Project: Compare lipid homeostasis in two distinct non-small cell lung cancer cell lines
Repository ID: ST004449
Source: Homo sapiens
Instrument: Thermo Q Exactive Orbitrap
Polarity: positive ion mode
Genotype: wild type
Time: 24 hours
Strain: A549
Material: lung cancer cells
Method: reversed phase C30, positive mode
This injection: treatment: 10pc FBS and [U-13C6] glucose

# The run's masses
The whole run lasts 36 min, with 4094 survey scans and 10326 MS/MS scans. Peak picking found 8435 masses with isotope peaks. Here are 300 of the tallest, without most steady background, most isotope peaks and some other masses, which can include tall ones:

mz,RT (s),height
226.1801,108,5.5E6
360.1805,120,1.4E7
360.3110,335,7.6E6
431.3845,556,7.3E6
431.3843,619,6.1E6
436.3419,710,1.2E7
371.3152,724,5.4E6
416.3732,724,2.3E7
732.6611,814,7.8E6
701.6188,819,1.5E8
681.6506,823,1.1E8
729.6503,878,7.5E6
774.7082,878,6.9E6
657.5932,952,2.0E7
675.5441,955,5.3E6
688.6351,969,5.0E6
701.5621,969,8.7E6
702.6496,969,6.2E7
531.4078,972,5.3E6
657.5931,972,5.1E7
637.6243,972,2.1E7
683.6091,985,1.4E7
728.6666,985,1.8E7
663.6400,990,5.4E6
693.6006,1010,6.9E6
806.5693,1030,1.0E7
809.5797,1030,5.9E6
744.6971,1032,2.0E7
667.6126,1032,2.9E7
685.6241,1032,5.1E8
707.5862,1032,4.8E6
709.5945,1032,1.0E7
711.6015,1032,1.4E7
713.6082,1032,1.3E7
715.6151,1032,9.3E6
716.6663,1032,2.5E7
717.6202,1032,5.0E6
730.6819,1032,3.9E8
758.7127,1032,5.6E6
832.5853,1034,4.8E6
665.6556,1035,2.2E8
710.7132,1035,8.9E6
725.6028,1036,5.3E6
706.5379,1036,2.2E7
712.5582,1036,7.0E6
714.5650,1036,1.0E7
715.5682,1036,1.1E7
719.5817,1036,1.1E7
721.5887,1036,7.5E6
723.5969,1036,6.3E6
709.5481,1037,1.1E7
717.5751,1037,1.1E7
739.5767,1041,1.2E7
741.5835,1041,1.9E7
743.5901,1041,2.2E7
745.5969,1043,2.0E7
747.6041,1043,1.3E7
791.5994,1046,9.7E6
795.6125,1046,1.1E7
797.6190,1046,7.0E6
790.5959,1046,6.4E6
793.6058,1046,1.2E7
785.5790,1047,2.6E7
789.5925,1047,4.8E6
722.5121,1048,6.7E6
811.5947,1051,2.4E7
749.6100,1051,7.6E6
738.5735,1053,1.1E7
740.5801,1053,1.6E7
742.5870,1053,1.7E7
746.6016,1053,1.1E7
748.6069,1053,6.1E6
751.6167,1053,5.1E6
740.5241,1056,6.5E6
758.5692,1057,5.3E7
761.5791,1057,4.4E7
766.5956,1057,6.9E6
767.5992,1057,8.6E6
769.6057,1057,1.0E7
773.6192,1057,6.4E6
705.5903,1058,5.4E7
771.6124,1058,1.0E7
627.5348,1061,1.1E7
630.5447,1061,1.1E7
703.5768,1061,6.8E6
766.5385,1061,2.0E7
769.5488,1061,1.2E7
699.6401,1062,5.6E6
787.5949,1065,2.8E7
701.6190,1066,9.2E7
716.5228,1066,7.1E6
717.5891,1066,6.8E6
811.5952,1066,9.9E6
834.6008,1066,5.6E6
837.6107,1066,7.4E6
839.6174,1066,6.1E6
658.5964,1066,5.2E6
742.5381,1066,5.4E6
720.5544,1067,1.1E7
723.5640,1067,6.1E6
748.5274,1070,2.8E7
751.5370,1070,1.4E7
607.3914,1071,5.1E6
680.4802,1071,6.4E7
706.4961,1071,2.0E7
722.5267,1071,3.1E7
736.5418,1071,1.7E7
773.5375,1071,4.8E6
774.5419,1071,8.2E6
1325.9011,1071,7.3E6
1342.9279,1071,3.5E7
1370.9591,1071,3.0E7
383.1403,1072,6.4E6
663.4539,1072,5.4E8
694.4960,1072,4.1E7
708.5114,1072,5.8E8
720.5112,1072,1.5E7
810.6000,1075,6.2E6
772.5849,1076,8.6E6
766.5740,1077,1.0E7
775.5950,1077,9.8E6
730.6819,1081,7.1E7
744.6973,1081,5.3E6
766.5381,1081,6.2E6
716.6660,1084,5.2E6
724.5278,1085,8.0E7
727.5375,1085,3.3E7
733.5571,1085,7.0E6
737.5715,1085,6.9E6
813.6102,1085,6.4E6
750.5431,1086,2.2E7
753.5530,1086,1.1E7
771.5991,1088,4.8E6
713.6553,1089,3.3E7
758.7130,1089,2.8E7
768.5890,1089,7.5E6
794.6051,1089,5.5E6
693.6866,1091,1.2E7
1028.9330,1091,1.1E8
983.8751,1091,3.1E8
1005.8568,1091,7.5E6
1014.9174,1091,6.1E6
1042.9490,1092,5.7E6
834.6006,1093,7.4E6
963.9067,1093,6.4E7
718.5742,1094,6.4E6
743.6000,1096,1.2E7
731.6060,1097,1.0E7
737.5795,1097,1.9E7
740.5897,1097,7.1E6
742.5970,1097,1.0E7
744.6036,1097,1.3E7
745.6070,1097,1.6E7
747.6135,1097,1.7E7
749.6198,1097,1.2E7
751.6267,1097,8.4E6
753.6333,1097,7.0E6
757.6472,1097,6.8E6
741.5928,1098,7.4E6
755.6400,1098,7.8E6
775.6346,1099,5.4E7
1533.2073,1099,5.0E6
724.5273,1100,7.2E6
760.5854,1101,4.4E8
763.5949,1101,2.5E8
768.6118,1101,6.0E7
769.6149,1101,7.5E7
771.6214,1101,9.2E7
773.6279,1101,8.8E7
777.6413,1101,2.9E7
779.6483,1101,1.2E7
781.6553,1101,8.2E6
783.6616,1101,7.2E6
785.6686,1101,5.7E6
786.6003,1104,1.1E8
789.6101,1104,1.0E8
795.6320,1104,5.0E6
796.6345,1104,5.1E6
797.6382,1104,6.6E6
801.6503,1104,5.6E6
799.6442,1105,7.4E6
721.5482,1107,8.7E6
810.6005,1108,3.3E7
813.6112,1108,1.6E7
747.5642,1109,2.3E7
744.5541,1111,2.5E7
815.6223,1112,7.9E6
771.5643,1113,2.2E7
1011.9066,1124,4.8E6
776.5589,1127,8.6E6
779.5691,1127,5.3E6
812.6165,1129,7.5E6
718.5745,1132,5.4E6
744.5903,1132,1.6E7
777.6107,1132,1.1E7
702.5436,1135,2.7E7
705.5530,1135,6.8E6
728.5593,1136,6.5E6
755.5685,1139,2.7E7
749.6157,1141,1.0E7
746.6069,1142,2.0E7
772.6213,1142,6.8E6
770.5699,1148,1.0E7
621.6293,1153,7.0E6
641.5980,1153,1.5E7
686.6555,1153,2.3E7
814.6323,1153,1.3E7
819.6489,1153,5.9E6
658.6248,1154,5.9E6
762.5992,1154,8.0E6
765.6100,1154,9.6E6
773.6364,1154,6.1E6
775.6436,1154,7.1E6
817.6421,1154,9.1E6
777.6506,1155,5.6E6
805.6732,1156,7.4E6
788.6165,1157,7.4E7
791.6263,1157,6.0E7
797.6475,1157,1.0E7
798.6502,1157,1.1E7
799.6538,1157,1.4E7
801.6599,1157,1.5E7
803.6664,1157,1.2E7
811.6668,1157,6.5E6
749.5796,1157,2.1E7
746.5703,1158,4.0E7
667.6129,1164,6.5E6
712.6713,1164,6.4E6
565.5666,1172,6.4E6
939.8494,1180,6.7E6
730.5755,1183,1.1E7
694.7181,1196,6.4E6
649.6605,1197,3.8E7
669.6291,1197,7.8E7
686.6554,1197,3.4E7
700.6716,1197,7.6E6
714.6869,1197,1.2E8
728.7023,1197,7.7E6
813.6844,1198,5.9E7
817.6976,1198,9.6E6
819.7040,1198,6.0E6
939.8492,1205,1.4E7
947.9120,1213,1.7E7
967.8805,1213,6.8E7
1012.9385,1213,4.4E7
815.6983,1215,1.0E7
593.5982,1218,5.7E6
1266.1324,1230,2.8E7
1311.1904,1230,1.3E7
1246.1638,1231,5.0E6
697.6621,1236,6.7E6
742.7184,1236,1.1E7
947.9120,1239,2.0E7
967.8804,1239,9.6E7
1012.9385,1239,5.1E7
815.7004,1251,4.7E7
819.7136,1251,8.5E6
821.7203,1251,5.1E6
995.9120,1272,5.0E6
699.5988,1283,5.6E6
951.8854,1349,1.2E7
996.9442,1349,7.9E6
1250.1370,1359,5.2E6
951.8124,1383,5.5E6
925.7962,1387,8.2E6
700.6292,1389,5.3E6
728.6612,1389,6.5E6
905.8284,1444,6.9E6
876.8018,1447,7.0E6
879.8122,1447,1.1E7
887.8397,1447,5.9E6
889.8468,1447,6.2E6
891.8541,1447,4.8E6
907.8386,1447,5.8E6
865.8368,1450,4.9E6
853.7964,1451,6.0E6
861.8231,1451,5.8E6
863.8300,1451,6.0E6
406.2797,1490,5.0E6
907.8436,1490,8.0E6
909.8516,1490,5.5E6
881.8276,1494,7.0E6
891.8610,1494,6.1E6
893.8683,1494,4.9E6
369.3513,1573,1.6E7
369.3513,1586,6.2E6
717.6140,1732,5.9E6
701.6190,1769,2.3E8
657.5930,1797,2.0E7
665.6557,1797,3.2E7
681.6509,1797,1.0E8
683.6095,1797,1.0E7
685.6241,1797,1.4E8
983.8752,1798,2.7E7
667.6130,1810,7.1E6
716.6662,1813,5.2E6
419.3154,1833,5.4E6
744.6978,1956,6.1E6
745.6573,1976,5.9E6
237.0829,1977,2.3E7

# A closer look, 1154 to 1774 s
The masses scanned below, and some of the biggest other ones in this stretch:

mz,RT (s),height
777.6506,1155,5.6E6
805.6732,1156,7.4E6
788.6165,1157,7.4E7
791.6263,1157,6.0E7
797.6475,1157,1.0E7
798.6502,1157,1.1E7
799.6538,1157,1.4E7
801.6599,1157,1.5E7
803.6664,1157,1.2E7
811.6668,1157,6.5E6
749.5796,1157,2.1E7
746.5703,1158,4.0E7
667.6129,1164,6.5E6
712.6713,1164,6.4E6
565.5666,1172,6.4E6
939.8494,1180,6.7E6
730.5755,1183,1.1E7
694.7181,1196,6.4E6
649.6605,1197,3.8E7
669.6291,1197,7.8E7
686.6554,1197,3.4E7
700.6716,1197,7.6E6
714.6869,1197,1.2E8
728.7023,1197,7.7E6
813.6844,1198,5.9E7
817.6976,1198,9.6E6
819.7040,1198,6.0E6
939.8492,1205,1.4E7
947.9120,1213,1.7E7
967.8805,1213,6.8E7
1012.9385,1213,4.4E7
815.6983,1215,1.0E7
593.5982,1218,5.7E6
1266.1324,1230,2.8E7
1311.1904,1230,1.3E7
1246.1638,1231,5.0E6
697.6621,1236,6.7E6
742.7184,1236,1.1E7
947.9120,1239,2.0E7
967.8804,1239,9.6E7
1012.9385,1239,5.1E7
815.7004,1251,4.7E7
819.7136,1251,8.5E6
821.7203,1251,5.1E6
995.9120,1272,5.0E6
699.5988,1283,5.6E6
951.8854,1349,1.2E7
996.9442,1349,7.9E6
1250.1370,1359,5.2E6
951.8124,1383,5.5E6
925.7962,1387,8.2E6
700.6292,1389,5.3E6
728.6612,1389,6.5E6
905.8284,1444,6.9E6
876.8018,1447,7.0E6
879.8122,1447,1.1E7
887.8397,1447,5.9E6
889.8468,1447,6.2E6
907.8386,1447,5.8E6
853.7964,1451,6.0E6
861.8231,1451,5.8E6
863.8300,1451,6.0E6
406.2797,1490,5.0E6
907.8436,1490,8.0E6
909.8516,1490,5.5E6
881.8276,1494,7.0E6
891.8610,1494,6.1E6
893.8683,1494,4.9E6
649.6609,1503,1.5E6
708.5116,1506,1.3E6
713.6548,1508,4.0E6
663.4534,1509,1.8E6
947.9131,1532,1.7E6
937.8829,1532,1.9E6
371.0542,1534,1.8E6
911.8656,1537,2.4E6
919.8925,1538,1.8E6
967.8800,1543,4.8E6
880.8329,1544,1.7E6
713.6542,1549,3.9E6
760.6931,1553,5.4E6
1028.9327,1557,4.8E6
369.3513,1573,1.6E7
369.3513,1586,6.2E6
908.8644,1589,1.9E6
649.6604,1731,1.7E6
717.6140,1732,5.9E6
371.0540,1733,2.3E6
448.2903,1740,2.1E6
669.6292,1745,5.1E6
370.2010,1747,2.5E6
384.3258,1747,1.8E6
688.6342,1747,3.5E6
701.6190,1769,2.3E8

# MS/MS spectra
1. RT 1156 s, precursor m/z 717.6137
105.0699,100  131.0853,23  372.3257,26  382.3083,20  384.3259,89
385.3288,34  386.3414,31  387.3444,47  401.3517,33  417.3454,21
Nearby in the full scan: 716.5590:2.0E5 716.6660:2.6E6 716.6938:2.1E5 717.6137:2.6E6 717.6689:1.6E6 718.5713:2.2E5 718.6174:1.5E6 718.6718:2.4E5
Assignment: Small ions: 131.0853 C10H11+, 105.0699 C8H9+. Tentative formulas, best first: C44H81N2O5+, score 0.28.

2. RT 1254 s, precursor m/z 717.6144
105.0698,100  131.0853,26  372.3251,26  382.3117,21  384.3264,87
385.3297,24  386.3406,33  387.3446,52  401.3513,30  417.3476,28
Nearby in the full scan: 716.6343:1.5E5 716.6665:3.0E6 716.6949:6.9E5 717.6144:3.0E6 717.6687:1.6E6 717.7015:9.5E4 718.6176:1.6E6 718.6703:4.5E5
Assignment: Small ions: 131.0853 C10H11+, 105.0698 C8H9+. Tentative formulas, best first: C44H81N2O5+, score 0.28.

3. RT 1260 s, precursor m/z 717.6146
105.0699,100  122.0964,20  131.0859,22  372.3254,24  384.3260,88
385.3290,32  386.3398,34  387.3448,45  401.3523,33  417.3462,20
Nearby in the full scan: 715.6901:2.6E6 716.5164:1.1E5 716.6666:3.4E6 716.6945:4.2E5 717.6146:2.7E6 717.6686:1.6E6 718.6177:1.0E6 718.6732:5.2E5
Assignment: Small ions: 131.0859 C10H11+, 122.0964 C8H12N+, 105.0699 C8H9+. Tentative formulas, best first: C44H81N2O5+, score 0.24.

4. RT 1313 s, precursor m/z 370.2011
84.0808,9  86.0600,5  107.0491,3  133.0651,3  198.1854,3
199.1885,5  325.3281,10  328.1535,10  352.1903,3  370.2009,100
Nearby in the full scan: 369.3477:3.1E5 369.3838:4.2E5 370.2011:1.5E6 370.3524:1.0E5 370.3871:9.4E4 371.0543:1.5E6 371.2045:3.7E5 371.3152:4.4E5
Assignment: Composition C22H28NO4+; not identified further.
Peaks: 84.0808 C5H10N+; 86.0600 C4H8NO+; 107.0491 C7H7O+; 133.0651 C9H9O+; 328.1535 C19H22NO4+ (C3H6 lost); 352.1903 C22H26NO3+ (H2O lost); 370.2009 precursor

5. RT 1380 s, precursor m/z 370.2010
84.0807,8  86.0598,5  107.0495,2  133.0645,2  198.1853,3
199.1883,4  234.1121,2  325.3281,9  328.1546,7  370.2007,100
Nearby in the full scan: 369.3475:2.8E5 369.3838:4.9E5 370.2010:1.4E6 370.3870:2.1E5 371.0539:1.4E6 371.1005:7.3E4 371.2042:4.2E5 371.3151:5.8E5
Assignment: Composition C22H28NO4+; not identified further.
Peaks: 84.0807 C5H10N+; 86.0598 C4H8NO+; 107.0495 C7H7O+; 133.0645 C9H9O+; 234.1121 C13H16NO3+; 328.1546 C19H22NO4+ (C3H6 lost); 370.2007 precursor

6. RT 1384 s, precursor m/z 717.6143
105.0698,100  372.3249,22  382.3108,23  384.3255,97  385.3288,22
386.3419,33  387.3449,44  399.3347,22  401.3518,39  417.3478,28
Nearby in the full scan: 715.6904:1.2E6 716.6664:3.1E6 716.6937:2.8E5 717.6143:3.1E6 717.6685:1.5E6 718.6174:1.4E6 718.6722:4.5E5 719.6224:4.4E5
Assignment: Small ions: 105.0698 C8H9+. Tentative formulas, best first: C44H81N2O5+, score 0.31.

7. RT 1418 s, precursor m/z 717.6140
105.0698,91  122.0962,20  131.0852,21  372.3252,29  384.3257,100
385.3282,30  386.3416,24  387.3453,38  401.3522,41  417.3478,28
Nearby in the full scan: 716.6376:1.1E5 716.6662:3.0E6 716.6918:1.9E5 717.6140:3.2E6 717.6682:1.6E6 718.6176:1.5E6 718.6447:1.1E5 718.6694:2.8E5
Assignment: Small ions: 131.0852 C10H11+, 122.0962 C8H12N+, 105.0698 C8H9+.

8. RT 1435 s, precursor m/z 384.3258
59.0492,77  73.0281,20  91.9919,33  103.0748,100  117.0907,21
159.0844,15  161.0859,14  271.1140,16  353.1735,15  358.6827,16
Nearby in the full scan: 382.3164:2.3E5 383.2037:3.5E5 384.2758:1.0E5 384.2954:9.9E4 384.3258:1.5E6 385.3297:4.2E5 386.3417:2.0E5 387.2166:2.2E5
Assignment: Small ions: 73.0281 C3H5O2+, 59.0492 C3H7O+.

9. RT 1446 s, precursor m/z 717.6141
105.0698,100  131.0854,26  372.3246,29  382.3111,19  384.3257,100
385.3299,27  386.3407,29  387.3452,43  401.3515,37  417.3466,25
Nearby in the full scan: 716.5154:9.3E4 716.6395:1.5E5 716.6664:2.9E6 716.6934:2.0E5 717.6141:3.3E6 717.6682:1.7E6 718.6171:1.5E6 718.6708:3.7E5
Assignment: Small ions: 131.0854 C10H11+, 105.0698 C8H9+. Tentative formulas, best first: C44H81N2O5+, score 0.30.

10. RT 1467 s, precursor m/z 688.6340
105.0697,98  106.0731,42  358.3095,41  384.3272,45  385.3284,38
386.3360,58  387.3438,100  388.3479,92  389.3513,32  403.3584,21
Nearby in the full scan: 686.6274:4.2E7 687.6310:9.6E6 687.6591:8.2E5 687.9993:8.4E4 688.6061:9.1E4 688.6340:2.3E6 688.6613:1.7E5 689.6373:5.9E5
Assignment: Small ions: 105.0697 C8H9+.

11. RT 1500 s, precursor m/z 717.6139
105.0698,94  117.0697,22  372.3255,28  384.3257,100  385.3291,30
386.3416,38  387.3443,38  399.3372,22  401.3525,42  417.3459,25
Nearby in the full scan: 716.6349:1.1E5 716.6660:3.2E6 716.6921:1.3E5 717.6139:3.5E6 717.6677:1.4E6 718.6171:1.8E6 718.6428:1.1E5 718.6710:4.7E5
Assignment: Small ions: 117.0697 C9H9+, 105.0698 C8H9+. Tentative formulas, best first: C44H81N2O5+, score 0.28.

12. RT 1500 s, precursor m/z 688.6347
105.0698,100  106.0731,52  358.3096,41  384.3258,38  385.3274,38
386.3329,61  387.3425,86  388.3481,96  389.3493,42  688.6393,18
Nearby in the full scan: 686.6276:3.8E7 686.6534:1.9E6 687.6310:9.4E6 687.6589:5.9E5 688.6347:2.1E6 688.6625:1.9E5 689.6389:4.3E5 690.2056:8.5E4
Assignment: Small ions: 105.0698 C8H9+.

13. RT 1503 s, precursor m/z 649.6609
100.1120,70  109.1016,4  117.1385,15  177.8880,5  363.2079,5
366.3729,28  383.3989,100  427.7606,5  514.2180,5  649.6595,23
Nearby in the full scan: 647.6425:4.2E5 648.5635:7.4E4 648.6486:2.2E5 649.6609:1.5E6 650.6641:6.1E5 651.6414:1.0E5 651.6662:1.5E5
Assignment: Tentatively N-[6-(octadecanoylamino)hexyl]octadecanamide, CCCCCCCCCCCCCCCCCC(=O)NCCCCCCNC(=O)CCCCCCCCCCCCCCCCC or a related isomer (C42H84N2O2, [M+H]+).
Peaks: 100.1120 C6H14N+; 109.1016 C8H13+; 117.1385 C6H17N2+; 366.3729 C24H48NO+; 383.3989 C24H51N2O+; 649.6595 precursor
Structure candidates for C42H84N2O2 [M+H]+, most likely first: N-[6-(octadecanoylamino)hexyl]octadecanamide, CCCCCCCCCCCCCCCCCC(=O)NCCCCCCNC(=O)CCCCCCCCCCCCCCCCC: 0.37; none of these: 0.63

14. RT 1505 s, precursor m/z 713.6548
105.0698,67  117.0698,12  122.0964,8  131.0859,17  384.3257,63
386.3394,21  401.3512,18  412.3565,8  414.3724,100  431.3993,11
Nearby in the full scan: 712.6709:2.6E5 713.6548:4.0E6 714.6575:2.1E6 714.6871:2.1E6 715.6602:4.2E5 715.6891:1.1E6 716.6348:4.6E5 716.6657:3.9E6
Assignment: Tentative formulas, best first: C46H85N2O3+, score 0.89. The first would be C46H84N2O3 as [M+H]+. Assuming C46H85N2O3+: assigned product ions: 431.3993 C28H51N2O+, 414.3724 C28H48NO+, 412.3565 C28H46NO+, 401.3512 C26H45N2O+, 386.3394 C26H44NO+, 384.3257 C26H42NO+, 131.0859 C10H11+, 122.0964 C8H12N+, 117.0698 C9H9+, 105.0698 C8H9+.

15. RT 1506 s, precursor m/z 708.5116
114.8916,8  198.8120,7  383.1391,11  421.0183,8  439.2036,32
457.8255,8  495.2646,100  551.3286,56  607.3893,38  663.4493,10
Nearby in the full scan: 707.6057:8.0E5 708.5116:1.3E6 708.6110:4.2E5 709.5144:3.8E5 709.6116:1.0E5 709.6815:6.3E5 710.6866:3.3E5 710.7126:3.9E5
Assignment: Tentative formulas, best first: C44H71NO4P+, score 0.13.

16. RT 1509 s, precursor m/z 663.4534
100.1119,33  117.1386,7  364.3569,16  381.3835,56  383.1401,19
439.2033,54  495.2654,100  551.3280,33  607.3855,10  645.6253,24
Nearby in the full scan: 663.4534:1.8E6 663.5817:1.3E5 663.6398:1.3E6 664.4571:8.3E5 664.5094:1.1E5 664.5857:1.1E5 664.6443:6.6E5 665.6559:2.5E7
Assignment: [M+H]+ of C42H63O4P; probably Tris(2,4-di-tert-butylphenyl)phosphate, CC(C)(C)c1ccc(OP(=O)(Oc2ccc(C(C)(C)C)cc2C(C)(C)C)Oc2ccc(C(C)(C)C)cc2C(C)(C)C)c(C(C)(C)C)c1 or a near isomer.
Peaks: 383.1401 C22H24O4P+; 439.2033 C26H32O4P+; 495.2654 C30H40O4P+; 551.3280 C34H48O4P+
Structure candidates for C42H63O4P [M+H]+, most likely first: Tris(2,4-di-tert-butylphenyl)phosphate, CC(C)(C)c1ccc(OP(=O)(Oc2ccc(C(C)(C)C)cc2C(C)(C)C)Oc2ccc(C(C)(C)C)cc2C(C)(C)C)c(C(C)(C)C)c1: 0.40; tris(3,5-ditert-butylphenyl) phosphate, CC(C)(C)c1cc(OP(=O)(Oc2cc(C(C)(C)C)cc(C(C)(C)C)c2)Oc2cc(C(C)(C)C)cc(C(C)(C)C)c2)cc(C(C)(C)C)c1: 0.03; none of these: 0.57

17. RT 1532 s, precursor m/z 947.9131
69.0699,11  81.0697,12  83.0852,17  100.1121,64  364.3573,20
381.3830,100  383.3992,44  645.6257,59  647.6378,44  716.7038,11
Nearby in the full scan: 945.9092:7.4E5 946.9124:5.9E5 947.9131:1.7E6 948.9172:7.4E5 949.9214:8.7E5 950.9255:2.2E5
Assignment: Small ions: 100.1121 C6H14N+, 83.0852 C6H11+, 81.0697 C6H9+, 69.0699 C5H9+.

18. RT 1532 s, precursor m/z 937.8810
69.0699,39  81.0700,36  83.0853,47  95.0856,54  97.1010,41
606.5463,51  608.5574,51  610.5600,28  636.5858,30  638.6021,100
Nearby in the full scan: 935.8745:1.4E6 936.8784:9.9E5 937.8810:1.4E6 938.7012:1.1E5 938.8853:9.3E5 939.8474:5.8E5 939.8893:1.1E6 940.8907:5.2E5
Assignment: Small ions: 97.1010 C7H13+, 95.0856 C7H11+, 83.0853 C6H11+, 81.0700 C6H9+, 69.0699 C5H9+.

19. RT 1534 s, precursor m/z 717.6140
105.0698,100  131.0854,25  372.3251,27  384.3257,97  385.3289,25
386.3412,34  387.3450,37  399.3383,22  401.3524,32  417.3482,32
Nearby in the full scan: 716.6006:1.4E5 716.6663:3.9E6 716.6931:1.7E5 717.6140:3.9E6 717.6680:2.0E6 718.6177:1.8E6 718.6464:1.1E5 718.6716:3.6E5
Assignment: Small ions: 131.0854 C10H11+, 105.0698 C8H9+. Tentative formulas, best first: C44H81N2O5+, score 0.33.

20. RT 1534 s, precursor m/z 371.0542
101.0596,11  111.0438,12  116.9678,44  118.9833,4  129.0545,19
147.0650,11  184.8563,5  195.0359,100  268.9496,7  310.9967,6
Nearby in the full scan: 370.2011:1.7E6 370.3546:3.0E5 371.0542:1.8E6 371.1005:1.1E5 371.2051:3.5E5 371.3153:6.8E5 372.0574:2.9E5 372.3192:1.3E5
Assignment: Reads as metal adduct ion.

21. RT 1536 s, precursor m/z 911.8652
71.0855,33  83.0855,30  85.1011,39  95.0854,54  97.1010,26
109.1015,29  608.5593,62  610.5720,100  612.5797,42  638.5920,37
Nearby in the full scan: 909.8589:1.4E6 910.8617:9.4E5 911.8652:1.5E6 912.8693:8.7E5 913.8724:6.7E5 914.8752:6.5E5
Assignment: Small ions: 109.1015 C8H13+, 97.1010 C7H13+, 95.0854 C7H11+, 85.1011 C6H13+, 83.0855 C6H11+, 71.0855 C5H11+.

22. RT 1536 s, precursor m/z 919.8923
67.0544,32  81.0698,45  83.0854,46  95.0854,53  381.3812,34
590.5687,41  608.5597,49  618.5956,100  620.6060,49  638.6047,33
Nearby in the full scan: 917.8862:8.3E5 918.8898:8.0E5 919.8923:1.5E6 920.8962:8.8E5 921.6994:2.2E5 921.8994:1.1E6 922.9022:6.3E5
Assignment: Small ions: 95.0854 C7H11+, 83.0854 C6H11+, 81.0698 C6H9+, 67.0544 C5H7+.

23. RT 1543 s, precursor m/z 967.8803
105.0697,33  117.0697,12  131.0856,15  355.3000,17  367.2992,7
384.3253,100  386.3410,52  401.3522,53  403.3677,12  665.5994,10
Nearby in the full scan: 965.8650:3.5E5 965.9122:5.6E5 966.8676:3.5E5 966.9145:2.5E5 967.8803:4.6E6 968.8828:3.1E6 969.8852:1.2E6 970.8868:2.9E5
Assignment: Small ions: 131.0856 C10H11+, 117.0697 C9H9+, 105.0697 C8H9+.

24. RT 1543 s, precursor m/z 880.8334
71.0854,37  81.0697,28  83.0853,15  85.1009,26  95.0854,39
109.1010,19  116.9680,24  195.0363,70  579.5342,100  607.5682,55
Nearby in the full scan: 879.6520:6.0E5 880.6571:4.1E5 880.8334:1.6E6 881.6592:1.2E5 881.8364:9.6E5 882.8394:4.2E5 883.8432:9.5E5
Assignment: triacylglycerol; TG 52:0; C55H106O6; [M+NH4]+. Only the total of carbons and double bonds is known.
Peaks: 71.0854 C5H11+; 81.0697 C6H9+; 83.0853 C6H11+; 85.1009 C6H13+; 95.0854 C7H11+; 109.1010 C8H13+; 579.5342 C37H71O4+; 607.5682 C39H75O4+

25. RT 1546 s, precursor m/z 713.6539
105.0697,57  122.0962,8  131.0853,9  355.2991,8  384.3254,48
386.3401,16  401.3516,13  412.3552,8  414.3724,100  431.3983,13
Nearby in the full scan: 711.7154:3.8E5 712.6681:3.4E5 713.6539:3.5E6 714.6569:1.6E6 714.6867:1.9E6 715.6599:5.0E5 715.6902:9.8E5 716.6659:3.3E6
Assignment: Tentative formulas, best first: C46H85N2O3+, score 0.87. The first would be C46H84N2O3 as [M+H]+. Assuming C46H85N2O3+: peaks explained: 431.3983 C28H51N2O+, 414.3724 C28H48NO+, 412.3552 C28H46NO+, 401.3516 C26H45N2O+, 386.3401 C26H44NO+, 384.3254 C26H42NO+, 355.2991 C25H39O+, 131.0853 C10H11+, 122.0962 C8H12N+, 105.0697 C8H9+.

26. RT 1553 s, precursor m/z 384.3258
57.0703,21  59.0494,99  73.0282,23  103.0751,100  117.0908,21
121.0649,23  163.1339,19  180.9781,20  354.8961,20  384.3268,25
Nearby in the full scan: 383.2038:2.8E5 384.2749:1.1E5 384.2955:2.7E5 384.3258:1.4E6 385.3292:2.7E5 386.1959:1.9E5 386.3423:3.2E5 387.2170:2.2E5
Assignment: Small ions: 121.0649 C8H9O+, 73.0282 C3H5O2+, 59.0494 C3H7O+, 57.0703 C4H9+.

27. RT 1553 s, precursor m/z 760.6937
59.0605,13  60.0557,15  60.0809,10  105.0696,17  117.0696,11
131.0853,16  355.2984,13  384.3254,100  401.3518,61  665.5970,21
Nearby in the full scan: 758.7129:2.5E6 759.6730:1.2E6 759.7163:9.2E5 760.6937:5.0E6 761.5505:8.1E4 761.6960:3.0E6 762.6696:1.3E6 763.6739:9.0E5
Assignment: Small ions: 131.0853 C10H11+, 117.0696 C9H9+, 105.0696 C8H9+, 60.0809 C3H10N+, 59.0605 C2H7N2+.

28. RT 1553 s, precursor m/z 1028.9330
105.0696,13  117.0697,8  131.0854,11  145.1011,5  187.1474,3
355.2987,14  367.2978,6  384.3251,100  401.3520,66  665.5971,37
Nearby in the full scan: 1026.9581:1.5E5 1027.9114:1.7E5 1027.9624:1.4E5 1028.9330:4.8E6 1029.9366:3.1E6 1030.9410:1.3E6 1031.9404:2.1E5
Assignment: Small ions: 145.1011 C11H13+, 131.0854 C10H11+, 117.0697 C9H9+, 105.0696 C8H9+.

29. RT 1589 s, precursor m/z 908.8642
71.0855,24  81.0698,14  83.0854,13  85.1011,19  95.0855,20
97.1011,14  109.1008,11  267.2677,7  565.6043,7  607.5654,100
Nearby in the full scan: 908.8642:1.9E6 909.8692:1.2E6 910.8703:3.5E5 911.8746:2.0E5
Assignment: [M+NH4]+ of TG 54:0, C57H110O6 (rule-based lipid annotation).
Peaks: 71.0855 C5H11+; 81.0698 C6H9+; 83.0854 C6H11+; 85.1011 C6H13+; 95.0855 C7H11+; 97.1011 C7H13+; 109.1008 C8H13+; 267.2677 C18H35O+; 607.5654 C39H75O4+

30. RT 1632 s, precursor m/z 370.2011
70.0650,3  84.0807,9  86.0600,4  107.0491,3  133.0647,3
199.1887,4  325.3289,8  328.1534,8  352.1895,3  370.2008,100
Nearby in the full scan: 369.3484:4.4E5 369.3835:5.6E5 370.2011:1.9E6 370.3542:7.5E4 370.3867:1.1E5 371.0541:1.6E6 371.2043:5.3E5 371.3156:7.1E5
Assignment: Composition C22H28NO4+; not identified further.
Peaks: 70.0650 C4H8N+; 84.0807 C5H10N+; 86.0600 C4H8NO+; 107.0491 C7H7O+; 133.0647 C9H9O+; 328.1534 C19H22NO4+ (C3H6 lost); 352.1895 C22H26NO3+ (H2O lost); 370.2008 precursor

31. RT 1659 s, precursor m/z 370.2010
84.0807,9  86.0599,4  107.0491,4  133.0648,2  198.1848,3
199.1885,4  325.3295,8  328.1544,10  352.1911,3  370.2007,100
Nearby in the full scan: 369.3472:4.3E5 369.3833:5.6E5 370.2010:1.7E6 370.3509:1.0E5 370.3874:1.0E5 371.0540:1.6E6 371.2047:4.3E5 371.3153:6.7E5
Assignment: Composition C22H28NO4+; not identified further.
Peaks: 84.0807 C5H10N+; 86.0599 C4H8NO+; 107.0491 C7H7O+; 133.0648 C9H9O+; 328.1544 C19H22NO4+ (C3H6 lost); 352.1911 C22H26NO3+ (H2O lost); 370.2007 precursor

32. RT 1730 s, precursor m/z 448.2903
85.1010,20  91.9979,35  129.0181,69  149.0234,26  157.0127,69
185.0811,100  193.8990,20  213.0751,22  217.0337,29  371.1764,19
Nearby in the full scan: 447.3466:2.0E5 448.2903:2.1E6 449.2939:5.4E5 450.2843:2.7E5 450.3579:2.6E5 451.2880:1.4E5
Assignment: Tentative composition C22H42NO8+.
Peaks: 85.1010 C6H13+; 91.9979 CH2NO4+; 129.0181 C5H5O4+; 149.0234 C8H5O3+; 157.0127 C6H5O5+; 185.0811 C9H13O4+; 213.0751 C10H13O5+; 217.0337 C8H9O7+

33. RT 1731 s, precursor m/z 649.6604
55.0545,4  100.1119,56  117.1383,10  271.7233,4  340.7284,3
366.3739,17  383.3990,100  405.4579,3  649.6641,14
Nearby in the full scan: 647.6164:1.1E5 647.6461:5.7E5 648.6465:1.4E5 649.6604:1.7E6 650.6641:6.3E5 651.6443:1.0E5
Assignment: Tentatively N-[6-(octadecanoylamino)hexyl]octadecanamide, CCCCCCCCCCCCCCCCCC(=O)NCCCCCCNC(=O)CCCCCCCCCCCCCCCCC or a related isomer (C42H84N2O2, [M+H]+). Class: Fatty Acyls.
Peaks: 55.0545 C4H7+; 100.1119 C6H14N+; 117.1383 C6H17N2+; 366.3739 C24H48NO+; 383.3990 C24H51N2O+; 649.6641 precursor
Structure candidates for C42H84N2O2 [M+H]+, most likely first: N-[6-(octadecanoylamino)hexyl]octadecanamide, CCCCCCCCCCCCCCCCCC(=O)NCCCCCCNC(=O)CCCCCCCCCCCCCCCCC: 0.37; none of these: 0.63

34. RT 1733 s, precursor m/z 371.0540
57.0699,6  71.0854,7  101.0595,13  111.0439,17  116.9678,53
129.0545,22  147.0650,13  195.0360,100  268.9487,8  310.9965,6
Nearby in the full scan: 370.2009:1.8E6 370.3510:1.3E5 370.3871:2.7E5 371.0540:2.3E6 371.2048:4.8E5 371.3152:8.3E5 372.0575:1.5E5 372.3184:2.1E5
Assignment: Reads as metal adduct ion.

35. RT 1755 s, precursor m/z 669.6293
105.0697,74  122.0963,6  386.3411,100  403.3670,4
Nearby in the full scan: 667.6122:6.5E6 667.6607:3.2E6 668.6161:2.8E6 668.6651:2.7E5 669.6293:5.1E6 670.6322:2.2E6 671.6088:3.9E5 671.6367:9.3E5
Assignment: Tentatively CCCCCCCCCCCCCCCCCC(=O)NCc1cccc(CNC(=O)CCCCCCCCCCCCCCCCC)c1 or a related isomer (C44H80N2O2, [M+H]+).
Peaks: 105.0697 C8H9+; 122.0963 C8H12N+; 386.3411 C26H44NO+

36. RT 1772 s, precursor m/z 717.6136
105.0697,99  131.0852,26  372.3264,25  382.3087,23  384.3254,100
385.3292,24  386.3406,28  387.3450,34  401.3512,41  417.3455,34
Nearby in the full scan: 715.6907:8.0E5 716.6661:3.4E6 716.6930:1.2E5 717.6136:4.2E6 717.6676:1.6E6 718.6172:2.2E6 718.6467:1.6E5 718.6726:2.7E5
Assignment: Small ions: 131.0852 C10H11+, 105.0697 C8H9+. Tentative formulas, best first: C44H81N2O5+, score 0.29.

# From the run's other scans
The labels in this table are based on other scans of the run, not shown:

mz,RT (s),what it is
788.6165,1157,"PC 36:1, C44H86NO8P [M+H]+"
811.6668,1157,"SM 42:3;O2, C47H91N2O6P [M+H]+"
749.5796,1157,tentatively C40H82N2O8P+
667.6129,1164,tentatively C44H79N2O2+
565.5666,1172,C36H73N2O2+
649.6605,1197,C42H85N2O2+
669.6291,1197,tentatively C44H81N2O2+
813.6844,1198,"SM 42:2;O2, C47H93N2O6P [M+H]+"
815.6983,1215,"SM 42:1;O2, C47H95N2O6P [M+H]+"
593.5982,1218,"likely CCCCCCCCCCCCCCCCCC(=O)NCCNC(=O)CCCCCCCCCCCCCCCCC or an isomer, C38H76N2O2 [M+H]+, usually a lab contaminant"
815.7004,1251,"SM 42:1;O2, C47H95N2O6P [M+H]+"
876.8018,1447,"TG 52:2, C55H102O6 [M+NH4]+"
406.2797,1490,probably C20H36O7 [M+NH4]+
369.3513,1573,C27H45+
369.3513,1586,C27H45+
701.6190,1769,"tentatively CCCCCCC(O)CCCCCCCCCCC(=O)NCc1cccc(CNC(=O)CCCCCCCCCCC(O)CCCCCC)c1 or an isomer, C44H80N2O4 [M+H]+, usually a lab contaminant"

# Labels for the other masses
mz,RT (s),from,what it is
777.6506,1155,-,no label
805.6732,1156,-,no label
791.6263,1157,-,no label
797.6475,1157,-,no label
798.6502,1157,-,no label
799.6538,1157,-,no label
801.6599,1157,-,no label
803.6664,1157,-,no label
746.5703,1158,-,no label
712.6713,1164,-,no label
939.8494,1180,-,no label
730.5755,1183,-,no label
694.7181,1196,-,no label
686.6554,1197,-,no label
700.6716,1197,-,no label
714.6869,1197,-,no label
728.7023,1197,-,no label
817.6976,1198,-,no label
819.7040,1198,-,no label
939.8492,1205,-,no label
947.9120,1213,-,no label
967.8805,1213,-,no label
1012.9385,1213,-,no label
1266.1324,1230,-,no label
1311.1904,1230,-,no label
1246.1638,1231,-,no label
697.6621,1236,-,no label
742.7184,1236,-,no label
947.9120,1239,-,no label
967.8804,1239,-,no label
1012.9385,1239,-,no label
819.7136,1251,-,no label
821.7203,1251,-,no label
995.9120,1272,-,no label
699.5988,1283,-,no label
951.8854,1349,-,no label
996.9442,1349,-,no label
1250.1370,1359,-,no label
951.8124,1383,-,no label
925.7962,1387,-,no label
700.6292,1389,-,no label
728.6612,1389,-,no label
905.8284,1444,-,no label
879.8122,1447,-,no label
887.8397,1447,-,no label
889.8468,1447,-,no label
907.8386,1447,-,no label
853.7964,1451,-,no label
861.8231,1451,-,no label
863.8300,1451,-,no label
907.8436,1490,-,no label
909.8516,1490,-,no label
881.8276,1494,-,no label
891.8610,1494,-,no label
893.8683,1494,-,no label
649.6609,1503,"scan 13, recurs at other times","tentatively N-[6-(octadecanoylamino)hexyl]octadecanamide or an isomer, C42H84N2O2 [M+H]+, usually a lab contaminant (perhaps background, or a peak's tail)"
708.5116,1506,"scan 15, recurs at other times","no label (perhaps background, or a peak's tail)"
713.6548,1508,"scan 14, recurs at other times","no label (perhaps background, or a peak's tail)"
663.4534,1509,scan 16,"likely Tris(2,4-di-tert-butylphenyl)phosphate or an isomer, C42H63O4P [M+H]+, usually a lab contaminant"
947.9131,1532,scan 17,no label
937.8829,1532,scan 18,no label
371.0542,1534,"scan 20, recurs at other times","probably a metal adduct ion (perhaps background, or a peak's tail)"
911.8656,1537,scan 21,no label
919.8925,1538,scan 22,no label
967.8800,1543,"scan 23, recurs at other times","no label (perhaps background, or a peak's tail)"
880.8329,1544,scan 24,"TG 52:0, C55H106O6 [M+NH4]+"
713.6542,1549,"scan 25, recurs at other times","no label (perhaps background, or a peak's tail)"
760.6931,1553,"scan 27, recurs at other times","no label (perhaps background, or a peak's tail)"
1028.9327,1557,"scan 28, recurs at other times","no label (perhaps background, or a peak's tail)"
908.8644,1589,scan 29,"TG 54:0, C57H110O6 [M+NH4]+"
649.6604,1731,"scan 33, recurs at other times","tentatively N-[6-(octadecanoylamino)hexyl]octadecanamide or an isomer, C42H84N2O2 [M+H]+, usually a lab contaminant (perhaps background, or a peak's tail)"
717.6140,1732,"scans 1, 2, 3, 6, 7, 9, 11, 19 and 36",no label
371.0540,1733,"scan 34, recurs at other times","probably a metal adduct ion (perhaps background, or a peak's tail)"
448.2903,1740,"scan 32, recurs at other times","tentatively C22H42NO8+ (perhaps background, or a peak's tail)"
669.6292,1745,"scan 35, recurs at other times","tentatively CCCCCCCCCCCCCCCCCC(=O)NCc1cccc(CNC(=O)CCCCCCCCCCCCCCCCC)c1 or an isomer, C44H80N2O2 [M+H]+, usually a lab contaminant (perhaps background, or a peak's tail)"
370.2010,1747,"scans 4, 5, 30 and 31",C22H28NO4+
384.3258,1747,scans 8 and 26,no label
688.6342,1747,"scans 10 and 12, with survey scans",probably an isotope peak of 685.6241